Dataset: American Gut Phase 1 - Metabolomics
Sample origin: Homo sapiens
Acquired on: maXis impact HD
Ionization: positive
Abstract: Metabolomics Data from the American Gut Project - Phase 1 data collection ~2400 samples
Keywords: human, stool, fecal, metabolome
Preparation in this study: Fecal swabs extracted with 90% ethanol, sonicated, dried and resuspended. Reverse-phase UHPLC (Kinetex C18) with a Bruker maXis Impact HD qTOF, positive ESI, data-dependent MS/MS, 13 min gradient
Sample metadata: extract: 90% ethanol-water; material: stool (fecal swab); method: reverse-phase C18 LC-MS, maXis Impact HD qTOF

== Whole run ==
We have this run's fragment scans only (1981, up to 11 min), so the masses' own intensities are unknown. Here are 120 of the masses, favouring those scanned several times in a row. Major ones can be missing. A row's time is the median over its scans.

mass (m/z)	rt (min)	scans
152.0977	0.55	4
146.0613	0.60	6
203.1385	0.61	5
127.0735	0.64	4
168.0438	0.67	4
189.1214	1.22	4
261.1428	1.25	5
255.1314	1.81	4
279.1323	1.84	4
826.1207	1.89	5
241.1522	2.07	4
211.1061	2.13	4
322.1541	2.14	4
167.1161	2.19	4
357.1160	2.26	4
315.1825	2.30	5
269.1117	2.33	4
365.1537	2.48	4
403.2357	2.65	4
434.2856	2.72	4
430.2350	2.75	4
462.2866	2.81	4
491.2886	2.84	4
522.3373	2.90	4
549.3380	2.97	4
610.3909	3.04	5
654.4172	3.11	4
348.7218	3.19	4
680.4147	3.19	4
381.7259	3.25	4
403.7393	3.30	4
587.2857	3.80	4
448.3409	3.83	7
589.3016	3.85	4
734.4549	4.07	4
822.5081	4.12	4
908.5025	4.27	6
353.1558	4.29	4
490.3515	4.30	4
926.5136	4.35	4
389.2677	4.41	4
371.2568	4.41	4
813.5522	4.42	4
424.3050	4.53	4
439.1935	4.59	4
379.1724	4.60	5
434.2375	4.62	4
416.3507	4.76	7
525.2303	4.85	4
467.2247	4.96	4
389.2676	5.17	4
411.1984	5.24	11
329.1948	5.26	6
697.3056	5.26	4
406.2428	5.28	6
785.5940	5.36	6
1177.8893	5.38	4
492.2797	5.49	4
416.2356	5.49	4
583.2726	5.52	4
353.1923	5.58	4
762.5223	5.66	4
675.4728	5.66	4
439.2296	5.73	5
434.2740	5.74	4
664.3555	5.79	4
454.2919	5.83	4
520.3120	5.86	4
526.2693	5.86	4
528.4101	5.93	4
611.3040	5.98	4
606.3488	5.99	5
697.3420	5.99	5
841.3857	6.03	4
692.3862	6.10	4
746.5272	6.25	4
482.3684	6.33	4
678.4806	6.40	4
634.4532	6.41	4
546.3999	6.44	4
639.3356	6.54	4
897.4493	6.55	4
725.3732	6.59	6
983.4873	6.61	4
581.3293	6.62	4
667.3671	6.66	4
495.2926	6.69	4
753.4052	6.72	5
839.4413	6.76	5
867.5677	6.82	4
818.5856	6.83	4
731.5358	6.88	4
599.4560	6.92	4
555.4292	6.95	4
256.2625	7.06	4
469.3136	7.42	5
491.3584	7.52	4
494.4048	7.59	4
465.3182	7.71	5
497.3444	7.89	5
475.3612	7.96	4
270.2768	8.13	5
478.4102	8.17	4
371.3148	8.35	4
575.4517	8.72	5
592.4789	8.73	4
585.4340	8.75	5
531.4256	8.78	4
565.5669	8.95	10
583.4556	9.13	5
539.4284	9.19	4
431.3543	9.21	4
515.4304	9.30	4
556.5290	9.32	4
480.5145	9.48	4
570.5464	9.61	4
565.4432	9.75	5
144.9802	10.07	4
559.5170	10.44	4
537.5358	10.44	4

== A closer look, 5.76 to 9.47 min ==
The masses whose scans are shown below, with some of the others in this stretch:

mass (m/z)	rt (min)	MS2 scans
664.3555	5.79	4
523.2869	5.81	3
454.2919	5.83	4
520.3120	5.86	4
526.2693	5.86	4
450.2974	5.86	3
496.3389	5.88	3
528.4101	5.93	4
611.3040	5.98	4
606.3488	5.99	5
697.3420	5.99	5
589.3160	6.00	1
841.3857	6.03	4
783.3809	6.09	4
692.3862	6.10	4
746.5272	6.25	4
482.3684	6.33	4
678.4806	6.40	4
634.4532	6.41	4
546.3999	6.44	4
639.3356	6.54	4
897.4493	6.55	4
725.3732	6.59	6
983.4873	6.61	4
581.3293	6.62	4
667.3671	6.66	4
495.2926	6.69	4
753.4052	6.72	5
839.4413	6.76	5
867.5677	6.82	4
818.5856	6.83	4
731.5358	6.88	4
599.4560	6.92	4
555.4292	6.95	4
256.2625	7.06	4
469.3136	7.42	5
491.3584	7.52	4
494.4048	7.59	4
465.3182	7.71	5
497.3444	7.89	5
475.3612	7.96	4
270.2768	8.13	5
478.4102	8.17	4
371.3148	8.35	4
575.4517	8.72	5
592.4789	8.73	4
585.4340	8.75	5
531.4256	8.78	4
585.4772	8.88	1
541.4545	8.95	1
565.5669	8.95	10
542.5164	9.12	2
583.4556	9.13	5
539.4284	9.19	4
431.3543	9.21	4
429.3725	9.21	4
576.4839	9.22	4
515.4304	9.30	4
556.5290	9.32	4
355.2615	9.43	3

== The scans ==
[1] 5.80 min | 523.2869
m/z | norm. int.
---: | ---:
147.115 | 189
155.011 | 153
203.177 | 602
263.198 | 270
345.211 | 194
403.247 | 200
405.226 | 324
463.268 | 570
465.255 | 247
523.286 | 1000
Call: Best ion formula, uncertain: C26H44NaO9+. A better scan would help confirm this.
Annotated peaks: m/z 403.247 C24H35O5+ | m/z 405.226 C23H33O6+ | m/z 523.286 precursor

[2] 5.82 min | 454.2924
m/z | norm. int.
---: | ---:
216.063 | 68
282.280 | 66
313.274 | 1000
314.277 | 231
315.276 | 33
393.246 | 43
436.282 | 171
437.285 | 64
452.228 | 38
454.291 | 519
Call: A weak lead: LPE 16:0, C21H44NO7P, [M+H]+.
Annotated peaks: m/z 313.274 C19H37O3+ | m/z 436.282 C21H43NO6P+ (H2O lost) | m/z 454.291 precursor

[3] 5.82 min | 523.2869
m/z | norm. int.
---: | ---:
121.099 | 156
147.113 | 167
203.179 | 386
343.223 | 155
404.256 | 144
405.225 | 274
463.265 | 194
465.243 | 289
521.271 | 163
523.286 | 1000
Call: Ion C26H44NaO9+, likely [M+Na]+ of C26H44O9; structure open.
Annotated peaks: m/z 203.179 C15H23+ | m/z 343.223 C20H32NaO3+ | m/z 523.286 precursor

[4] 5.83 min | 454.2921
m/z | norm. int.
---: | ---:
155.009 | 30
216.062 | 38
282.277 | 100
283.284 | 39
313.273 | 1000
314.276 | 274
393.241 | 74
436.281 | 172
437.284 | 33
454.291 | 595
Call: A weak lead: LPE 16:0, C21H44NO7P, [M+H]+.
Annotated peaks: m/z 282.277 C18H36NO+ | m/z 313.273 C19H37O3+ | m/z 436.281 C21H43NO6P+ (H2O lost) | m/z 454.291 precursor

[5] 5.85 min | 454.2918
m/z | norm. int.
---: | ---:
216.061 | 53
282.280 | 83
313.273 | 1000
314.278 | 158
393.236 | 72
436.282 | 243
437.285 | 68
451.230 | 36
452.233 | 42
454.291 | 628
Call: A weak lead: LPE 16:0, C21H44NO7P, [M+H]+.
Annotated peaks: m/z 216.061 C5H15NO6P+ | m/z 282.280 C18H36NO+ | m/z 313.273 C19H37O3+ | m/z 393.236 C19H38O6P+ (C2H7NO lost) | m/z 436.282 C21H43NO6P+ (H2O lost) | m/z 454.291 precursor

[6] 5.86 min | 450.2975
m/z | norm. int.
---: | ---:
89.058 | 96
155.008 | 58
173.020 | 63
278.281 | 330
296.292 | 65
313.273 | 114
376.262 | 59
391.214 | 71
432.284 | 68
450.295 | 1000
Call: A weak lead: LPE O-17:2, C22H44NO6P, [M+H]+.
Annotated peaks: m/z 155.008 C3H8O5P+ | m/z 173.020 C3H10O6P+ | m/z 278.281 C19H36N+ | m/z 296.292 C19H38NO+ | m/z 313.273 C19H37O3+ | m/z 432.284 C22H43NO5P+ (H2O lost) | m/z 450.295 precursor

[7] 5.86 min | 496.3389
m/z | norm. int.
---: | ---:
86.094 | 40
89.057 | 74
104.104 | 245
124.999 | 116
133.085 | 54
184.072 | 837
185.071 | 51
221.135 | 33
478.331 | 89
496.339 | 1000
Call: Composition C24H51NO7P+; not identified further. Likely class: Glycerophospholipids.
Annotated peaks: m/z 86.094 C5H12N+ | m/z 124.999 C2H6O4P+ | m/z 184.072 C5H15NO4P+ | m/z 496.339 precursor

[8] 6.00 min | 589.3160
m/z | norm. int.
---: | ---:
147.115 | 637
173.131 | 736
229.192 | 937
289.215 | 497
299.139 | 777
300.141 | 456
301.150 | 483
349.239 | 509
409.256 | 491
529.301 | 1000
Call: Best ion formula, uncertain: C29H49O12+. This ion alone may not settle the call.
Annotated peaks: m/z 147.115 C11H15+ | m/z 173.131 C13H17+ | m/z 229.192 C17H25+ | m/z 289.215 C19H29O2+ | m/z 299.139 C22H19O+ | m/z 301.150 C11H25O9+ | m/z 409.256 C23H37O6+ | m/z 529.301 C27H45O10+ (C2H4O2 lost)

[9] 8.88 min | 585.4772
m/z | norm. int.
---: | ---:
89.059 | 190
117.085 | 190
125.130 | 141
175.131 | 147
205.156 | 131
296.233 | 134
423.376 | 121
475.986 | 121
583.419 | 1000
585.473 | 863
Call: Best ion formula, uncertain: C36H66NaO4+. This ion alone may not settle the call.

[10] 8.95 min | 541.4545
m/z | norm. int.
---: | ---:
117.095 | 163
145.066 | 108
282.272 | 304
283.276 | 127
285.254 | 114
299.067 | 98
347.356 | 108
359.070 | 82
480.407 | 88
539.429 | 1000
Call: Best ion formula, uncertain: C34H62NaO3+. This ion alone may not settle the call. Much of the strong signal is not assigned to this ion.

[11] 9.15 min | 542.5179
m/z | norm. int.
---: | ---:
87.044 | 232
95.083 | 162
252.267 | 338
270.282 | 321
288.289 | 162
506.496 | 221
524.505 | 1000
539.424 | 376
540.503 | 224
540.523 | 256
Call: Best ion formula, uncertain: C33H68NO4+.

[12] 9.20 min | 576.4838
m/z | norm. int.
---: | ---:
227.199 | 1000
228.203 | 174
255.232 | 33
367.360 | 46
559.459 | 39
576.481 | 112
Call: [M+NH4]+ of C32H62O7; a weak lead is CCCCCCCCCCCC(=O)OCCOCCOCCOCCOC(=O)CCCCCCCCCCC or something close to it. Likely class: Glycerolipids.
Annotated peaks: m/z 227.199 C14H27O2+ | m/z 576.481 precursor

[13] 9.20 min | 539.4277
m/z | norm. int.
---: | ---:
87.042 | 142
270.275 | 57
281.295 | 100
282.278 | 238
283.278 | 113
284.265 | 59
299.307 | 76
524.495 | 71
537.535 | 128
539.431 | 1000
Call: Best ion formula, uncertain: C32H59O6+. The call may need more than this one scan.

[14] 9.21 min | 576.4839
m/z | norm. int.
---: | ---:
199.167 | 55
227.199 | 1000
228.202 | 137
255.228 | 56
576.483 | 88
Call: [M+NH4]+ of C32H62O7; a weak lead is CCCCCCCCCCCC(=O)OCCOCCOCCOCCOC(=O)CCCCCCCCCCC or something close to it. Likely class: Glycerolipids.
Annotated peaks: m/z 199.167 C12H23O2+ | m/z 227.199 C14H27O2+ | m/z 255.228 C16H31O2+ | m/z 576.483 precursor

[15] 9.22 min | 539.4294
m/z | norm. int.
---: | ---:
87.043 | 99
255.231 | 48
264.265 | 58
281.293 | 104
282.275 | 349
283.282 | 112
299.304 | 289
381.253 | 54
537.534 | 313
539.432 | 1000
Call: Best ion formula, uncertain: C32H59O6+. The call may need more than this one scan. Much of the strong signal is not assigned to this ion.

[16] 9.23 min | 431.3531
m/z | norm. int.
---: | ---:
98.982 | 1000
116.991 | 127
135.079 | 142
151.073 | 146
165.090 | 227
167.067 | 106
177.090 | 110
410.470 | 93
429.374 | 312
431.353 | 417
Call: Best ion formula, uncertain: C28H47O3+. A better scan would help confirm this. Much of the strong signal is not assigned to this ion.

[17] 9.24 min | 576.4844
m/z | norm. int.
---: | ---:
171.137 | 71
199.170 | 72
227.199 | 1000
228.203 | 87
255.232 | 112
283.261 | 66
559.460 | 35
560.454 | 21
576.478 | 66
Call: [M+NH4]+ of C32H62O7; a weak lead is CCCCCCCCCCCC(=O)OCCOCCOCCOCCOC(=O)CCCCCCCCCCC or something close to it. Likely class: Glycerolipids.
Annotated peaks: m/z 171.137 C10H19O2+ | m/z 199.170 C12H23O2+ | m/z 227.199 C14H27O2+ | m/z 255.232 C16H31O2+ | m/z 283.261 C18H35O2+ | m/z 576.478 precursor

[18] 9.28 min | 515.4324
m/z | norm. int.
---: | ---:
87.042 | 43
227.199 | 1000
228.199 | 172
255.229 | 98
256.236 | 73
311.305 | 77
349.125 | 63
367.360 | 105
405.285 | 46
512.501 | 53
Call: Best ion formula, uncertain: C30H59O6+. A better scan would help confirm this.
Annotated peaks: m/z 87.042 C4H7O2+ | m/z 227.199 C14H27O2+ | m/z 255.229 C16H31O2+

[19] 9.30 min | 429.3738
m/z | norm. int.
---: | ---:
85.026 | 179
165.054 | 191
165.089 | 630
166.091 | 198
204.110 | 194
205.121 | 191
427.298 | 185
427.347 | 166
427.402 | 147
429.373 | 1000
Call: Best ion formula, uncertain: C29H49O2+.

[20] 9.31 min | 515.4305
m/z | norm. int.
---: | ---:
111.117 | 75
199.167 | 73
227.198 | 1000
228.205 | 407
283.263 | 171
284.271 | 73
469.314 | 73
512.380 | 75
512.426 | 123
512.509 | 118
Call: Best ion formula, uncertain: C30H59O6+.
Annotated peaks: m/z 111.117 C8H15+ | m/z 199.167 C12H23O2+ | m/z 227.198 C14H27O2+ | m/z 283.263 C18H35O2+
Ranked candidates for C30H58O6 [M+H]+: 0.22 2-[2-(2-dodecanoyloxyethoxy)ethoxy]ethyl dodecanoate, CCCCCCCCCCCC(=O)OCCOCCOCCOC(=O)CCCCCCCCCCC | 0.03 CCCCC(CC)CC(CC)C(=O)OCCOCCOCCOC(=O)C(CC)CC(CC)CCCC | 0.75 something else

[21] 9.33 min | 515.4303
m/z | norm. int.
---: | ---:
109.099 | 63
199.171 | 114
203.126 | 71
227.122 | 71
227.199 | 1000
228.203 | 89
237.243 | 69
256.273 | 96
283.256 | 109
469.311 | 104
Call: Best ion formula, uncertain: C30H59O6+.
Annotated peaks: m/z 109.099 C8H13+ | m/z 203.126 C10H19O4+ | m/z 227.199 C14H27O2+
Ranked candidates for C30H58O6 [M+H]+: 0.19 2-[2-(2-dodecanoyloxyethoxy)ethoxy]ethyl dodecanoate, CCCCCCCCCCCC(=O)OCCOCCOCCOC(=O)CCCCCCCCCCC | 0.03 CCCCCC(CC)C(CC)C(=O)OCCOCCOCCOC(=O)C(CC)C(CC)CCCCC | 0.78 something else

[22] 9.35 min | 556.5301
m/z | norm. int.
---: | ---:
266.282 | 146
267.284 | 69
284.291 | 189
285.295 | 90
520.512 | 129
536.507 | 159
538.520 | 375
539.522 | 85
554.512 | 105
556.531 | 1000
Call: Ion C34H70NO4+, likely [M+H]+ of C34H69NO4; structure open. Likely class: Sphingolipids.
Annotated peaks: m/z 266.282 C18H36N+ | m/z 284.291 C18H38NO+ | m/z 538.520 C34H68NO3+ (H2O lost) | m/z 556.531 precursor

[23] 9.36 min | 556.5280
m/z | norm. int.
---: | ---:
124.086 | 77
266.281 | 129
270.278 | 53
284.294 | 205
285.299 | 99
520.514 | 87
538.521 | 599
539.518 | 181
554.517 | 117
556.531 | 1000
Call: Composition C34H70NO4+; not identified further.

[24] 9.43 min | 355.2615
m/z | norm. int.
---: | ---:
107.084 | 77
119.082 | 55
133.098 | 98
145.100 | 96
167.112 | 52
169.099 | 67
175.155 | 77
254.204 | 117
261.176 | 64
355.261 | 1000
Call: Composition C24H35O2+; not identified further. A better scan would help confirm this.

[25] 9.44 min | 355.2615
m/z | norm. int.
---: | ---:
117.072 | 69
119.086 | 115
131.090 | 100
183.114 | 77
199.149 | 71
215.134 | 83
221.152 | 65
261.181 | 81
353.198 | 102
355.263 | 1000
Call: Best ion formula, uncertain: C24H35O2+. A better scan would help confirm this.

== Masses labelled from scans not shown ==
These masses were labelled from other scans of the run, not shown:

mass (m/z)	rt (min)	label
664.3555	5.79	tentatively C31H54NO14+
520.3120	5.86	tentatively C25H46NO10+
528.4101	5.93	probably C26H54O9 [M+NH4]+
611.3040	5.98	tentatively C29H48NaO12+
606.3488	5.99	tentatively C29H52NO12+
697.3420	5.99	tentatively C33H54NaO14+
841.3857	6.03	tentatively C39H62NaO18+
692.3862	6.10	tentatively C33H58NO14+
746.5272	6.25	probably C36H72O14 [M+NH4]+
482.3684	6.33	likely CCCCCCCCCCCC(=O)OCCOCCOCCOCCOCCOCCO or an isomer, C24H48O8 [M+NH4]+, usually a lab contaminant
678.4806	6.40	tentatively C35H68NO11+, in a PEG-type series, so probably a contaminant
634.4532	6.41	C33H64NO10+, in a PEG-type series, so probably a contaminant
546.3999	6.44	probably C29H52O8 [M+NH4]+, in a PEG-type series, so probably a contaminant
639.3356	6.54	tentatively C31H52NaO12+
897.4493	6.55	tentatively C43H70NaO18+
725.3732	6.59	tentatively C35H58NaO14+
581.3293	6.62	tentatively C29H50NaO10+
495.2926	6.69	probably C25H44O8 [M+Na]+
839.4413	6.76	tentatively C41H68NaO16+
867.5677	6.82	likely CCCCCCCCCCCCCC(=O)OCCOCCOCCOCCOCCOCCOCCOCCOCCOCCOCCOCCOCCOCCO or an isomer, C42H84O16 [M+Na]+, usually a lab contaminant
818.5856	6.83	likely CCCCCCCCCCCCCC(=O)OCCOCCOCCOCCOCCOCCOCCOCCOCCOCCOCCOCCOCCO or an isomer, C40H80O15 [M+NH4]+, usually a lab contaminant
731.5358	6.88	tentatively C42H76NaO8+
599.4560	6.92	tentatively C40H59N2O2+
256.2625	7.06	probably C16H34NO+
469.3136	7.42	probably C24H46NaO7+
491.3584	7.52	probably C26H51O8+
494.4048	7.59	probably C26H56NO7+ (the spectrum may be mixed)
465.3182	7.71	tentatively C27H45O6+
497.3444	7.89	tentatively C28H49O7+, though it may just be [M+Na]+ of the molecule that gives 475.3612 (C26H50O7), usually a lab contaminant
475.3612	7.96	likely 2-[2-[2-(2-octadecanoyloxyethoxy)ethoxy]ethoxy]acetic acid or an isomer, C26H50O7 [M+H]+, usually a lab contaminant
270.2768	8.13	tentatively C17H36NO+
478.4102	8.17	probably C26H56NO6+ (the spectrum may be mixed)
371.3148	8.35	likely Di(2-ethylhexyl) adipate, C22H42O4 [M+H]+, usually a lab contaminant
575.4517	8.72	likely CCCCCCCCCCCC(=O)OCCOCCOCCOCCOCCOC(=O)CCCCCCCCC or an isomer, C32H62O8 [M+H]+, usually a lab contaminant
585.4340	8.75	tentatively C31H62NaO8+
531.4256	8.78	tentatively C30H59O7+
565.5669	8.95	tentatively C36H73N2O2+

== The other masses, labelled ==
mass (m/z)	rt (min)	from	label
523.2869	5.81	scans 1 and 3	probably C26H44O9 [M+Na]+
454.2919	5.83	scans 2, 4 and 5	tentatively LPE 16:0, C21H44NO7P [M+H]+
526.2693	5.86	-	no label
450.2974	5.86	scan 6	tentatively LPE O-17:2, C22H44NO6P [M+H]+
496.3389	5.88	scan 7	C24H51NO7P+
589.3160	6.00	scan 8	tentatively C29H49O12+
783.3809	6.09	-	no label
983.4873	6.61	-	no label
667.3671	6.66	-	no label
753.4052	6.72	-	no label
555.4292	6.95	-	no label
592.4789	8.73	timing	probably [M+NH4]+ of the molecule that gives 575.4517 (C32H62O8), usually a lab contaminant
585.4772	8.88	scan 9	tentatively C36H66NaO4+
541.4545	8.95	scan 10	tentatively C34H62NaO3+ (the spectrum may be mixed)
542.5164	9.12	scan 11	tentatively C33H68NO4+
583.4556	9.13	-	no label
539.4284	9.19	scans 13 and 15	tentatively C32H59O6+
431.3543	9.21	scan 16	tentatively C28H47O3+ (the spectrum may be mixed)
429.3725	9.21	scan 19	tentatively C29H49O2+
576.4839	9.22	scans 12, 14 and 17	tentatively CCCCCCCCCCCC(=O)OCCOCCOCCOCCOC(=O)CCCCCCCCCCC or an isomer, C32H62O7 [M+NH4]+, usually a lab contaminant
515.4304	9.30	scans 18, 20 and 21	tentatively C30H59O6+
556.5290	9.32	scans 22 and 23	probably C34H69NO4 [M+H]+
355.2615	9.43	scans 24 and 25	probably C24H35O2+

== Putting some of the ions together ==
- At 8.72 min, 2 masses probably come from one molecule, likely CCCCCCCCCCCC(=O)OCCOCCOCCOCCOCCOC(=O)CCCCCCCCC or an isomer (C32H62O8), usually a lab contaminant: 575.4517 [M+H]+ and 592.4789 [M+NH4]+.